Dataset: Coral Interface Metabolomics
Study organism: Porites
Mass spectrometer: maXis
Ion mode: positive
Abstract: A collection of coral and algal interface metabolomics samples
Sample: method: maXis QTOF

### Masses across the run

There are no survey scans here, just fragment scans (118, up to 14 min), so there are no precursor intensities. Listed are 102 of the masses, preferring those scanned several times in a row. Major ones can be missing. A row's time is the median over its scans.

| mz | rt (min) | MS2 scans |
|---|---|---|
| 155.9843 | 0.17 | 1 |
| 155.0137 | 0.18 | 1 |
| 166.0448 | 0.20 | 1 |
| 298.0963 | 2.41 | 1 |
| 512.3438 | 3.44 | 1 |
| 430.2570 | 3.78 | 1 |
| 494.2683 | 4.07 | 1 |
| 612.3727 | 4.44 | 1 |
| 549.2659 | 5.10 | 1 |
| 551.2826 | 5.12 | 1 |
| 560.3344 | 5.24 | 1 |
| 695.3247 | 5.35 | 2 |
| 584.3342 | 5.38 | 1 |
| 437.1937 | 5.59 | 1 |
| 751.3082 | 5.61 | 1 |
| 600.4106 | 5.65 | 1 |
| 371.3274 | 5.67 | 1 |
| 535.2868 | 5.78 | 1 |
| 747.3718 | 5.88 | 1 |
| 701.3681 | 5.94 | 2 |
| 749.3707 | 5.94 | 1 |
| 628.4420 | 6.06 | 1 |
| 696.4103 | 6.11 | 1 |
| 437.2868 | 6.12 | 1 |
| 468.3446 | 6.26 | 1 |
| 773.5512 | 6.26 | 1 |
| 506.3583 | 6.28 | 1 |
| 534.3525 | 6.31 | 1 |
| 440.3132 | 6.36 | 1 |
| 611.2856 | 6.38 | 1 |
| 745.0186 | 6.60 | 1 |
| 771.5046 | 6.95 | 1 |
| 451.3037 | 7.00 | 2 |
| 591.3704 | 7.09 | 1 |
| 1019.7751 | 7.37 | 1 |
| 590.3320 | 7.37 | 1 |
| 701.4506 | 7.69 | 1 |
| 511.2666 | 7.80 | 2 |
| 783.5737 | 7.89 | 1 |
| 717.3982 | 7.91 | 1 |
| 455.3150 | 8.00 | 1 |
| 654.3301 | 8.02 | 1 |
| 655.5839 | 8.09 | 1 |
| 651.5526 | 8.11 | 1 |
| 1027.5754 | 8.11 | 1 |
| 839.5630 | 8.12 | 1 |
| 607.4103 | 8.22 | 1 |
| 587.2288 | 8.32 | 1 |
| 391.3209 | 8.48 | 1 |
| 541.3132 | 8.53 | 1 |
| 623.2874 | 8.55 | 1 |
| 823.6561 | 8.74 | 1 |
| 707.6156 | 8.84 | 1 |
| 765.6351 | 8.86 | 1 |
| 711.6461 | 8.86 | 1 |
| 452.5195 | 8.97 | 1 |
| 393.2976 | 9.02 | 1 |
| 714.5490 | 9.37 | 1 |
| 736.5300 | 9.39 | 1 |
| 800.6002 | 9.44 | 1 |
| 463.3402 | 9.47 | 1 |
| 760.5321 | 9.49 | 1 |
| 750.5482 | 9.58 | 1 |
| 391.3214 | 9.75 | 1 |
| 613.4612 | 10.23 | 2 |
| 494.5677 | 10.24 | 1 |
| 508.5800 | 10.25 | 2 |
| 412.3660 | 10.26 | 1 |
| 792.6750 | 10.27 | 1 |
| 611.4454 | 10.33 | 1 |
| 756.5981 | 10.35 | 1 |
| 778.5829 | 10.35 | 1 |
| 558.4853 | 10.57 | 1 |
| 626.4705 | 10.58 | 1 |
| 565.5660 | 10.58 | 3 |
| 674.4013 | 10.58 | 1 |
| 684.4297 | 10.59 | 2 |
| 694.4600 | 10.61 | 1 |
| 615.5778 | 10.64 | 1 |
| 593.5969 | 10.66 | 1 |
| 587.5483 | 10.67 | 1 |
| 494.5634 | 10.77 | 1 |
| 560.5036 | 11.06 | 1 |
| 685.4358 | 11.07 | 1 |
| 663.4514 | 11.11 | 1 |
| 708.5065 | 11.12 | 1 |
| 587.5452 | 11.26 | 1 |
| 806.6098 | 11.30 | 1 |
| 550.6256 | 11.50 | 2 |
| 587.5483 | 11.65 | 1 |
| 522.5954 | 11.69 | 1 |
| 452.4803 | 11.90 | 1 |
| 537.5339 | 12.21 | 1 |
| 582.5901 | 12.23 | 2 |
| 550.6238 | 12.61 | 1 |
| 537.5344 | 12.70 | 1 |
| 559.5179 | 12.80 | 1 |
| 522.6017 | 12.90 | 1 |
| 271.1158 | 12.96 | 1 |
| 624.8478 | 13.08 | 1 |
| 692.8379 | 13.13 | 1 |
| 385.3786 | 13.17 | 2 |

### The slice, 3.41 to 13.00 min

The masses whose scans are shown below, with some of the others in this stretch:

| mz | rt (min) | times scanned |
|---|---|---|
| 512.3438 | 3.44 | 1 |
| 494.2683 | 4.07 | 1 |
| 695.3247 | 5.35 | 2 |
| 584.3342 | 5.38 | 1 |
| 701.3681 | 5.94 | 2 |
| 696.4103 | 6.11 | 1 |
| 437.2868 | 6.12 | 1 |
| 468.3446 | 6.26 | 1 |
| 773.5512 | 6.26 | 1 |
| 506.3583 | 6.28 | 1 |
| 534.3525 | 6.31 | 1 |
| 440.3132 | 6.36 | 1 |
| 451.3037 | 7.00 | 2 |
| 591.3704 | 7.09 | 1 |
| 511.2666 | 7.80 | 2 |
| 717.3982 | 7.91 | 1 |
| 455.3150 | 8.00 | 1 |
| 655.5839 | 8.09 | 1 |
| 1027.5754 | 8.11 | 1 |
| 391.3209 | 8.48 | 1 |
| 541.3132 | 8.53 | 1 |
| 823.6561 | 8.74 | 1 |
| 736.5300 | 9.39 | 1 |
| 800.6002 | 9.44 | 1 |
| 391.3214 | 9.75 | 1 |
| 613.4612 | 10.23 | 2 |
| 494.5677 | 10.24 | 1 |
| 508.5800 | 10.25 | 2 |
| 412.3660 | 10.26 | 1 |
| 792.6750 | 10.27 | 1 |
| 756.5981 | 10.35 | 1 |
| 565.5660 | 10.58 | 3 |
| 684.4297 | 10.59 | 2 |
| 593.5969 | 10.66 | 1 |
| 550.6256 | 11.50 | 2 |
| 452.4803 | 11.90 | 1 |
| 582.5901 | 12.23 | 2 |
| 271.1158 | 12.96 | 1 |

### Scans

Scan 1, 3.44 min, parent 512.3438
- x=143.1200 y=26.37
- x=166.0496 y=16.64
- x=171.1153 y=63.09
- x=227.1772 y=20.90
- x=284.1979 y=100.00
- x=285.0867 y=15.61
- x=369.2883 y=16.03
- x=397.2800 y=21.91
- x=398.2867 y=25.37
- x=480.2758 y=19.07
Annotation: Ion formula probably C25H46N5O6+.

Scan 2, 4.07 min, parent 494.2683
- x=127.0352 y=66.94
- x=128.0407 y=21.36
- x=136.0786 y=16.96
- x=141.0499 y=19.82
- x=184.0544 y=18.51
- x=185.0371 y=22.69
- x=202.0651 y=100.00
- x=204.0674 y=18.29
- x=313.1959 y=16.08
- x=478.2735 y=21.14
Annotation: Candidate ion formulas, none certain: C25H40N3O5S+ 0.14. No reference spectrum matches.

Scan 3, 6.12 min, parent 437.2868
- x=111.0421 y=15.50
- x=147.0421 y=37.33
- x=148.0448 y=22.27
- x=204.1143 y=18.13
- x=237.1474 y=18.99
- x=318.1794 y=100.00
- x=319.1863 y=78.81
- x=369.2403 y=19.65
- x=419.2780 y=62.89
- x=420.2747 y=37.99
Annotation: Losses from the precursor: H2O to 419.2780. No confident formula. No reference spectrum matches.

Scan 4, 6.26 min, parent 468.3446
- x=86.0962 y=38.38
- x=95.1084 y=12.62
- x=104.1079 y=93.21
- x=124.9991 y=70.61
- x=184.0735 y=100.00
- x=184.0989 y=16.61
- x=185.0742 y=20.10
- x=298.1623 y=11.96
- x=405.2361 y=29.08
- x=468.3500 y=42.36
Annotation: Probably LPC O-15:0, C23H50NO6P, as [M+H]+. (p = 0.75)

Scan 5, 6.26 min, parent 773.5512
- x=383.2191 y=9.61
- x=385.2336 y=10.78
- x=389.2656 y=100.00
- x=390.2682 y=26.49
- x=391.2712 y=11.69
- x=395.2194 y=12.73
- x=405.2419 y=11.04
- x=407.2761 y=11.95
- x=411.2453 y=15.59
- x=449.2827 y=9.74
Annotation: No confident formula. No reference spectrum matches.

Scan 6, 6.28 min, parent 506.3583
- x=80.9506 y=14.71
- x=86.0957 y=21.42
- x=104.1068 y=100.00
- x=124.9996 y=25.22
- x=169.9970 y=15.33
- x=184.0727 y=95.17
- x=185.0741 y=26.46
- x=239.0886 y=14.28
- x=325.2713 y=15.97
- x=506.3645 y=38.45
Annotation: Ion formula probably C26H53NO6P+. (p = 0.89)

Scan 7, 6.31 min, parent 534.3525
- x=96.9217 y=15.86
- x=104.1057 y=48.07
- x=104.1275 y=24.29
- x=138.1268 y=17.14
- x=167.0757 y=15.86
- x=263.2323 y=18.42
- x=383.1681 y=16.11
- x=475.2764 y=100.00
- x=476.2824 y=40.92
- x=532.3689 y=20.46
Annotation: Ion formula probably C25H54NNaO7P+.

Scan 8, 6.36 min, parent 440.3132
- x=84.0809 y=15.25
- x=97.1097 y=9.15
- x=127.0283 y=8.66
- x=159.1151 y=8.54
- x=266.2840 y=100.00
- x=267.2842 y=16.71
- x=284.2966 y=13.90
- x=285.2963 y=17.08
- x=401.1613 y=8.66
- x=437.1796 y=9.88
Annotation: Small ions: 84.0809 C5H10N+. No confident formula. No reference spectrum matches.

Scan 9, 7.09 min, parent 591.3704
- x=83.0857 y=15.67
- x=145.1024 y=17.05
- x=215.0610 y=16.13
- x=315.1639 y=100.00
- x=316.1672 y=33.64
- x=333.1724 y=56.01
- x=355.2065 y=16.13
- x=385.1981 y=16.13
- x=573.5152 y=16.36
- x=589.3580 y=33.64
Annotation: Small ions: 83.0857 C6H11+. No confident formula. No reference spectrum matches.

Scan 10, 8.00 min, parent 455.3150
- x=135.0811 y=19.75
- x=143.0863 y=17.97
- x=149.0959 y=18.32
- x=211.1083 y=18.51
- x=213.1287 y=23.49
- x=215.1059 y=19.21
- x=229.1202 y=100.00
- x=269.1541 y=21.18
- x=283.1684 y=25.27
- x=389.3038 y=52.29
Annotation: Ion formula probably C29H43O4+.

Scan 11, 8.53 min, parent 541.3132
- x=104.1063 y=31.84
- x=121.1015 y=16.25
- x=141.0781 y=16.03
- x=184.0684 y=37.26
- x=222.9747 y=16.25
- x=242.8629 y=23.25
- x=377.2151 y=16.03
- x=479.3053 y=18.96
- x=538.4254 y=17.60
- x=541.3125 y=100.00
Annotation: Small ions: 121.1015 C9H13+, 104.1063 C5H14NO+. No confident formula. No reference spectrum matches.

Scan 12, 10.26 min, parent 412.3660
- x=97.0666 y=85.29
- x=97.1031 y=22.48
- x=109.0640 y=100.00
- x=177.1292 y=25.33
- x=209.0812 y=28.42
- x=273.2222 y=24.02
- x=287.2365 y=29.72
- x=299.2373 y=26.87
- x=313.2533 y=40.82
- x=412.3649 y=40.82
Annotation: No confident formula. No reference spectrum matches.

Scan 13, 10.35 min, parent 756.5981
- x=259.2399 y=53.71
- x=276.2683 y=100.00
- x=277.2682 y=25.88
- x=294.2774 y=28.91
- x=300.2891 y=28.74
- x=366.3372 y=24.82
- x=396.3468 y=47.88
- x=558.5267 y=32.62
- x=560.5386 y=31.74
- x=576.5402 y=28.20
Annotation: Ion C43H82NO9+, likely [M+H]+ of C43H81NO9; structure open. (p = 0.84)

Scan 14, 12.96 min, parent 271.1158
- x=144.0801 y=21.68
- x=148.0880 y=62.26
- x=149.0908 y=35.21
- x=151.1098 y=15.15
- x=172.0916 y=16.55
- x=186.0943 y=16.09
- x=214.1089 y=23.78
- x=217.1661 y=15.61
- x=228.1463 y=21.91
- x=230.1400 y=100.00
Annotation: Small ions: 144.0801 C10H10N+. No confident formula. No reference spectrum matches.

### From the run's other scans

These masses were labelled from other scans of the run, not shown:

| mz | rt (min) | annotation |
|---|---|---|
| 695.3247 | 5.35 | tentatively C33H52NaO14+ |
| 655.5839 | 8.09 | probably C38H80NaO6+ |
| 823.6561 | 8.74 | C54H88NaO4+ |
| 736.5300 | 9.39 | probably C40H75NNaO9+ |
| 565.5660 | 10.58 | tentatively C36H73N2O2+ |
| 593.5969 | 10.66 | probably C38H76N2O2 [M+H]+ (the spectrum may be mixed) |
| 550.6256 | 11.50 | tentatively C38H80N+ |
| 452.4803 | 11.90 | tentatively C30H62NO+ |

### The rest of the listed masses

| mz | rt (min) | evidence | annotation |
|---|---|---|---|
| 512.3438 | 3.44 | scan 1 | tentatively C25H46N5O6+ |
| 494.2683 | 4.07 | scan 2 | unlabelled |
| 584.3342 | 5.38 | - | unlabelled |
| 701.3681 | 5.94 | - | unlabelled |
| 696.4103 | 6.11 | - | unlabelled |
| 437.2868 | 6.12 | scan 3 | unlabelled |
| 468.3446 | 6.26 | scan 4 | likely LPC O-15:0, C23H50NO6P [M+H]+ |
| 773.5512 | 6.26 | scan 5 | unlabelled |
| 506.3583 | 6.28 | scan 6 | tentatively C26H53NO6P+ |
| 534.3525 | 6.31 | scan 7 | tentatively C25H54NNaO7P+ |
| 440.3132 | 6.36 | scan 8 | unlabelled |
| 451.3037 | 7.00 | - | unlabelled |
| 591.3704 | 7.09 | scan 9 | unlabelled |
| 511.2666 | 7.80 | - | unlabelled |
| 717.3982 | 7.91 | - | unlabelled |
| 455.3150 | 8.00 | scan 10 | tentatively C29H43O4+ |
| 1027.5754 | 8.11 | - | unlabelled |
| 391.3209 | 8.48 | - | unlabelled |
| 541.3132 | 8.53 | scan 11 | unlabelled |
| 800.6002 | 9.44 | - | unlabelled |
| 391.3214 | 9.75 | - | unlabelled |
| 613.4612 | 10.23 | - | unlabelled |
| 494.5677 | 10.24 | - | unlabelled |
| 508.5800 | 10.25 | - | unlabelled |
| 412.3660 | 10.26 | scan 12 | unlabelled |
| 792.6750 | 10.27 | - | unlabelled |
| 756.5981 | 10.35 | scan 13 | probably C43H81NO9 [M+H]+ |
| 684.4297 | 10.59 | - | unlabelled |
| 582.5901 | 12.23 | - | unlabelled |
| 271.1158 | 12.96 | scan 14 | unlabelled |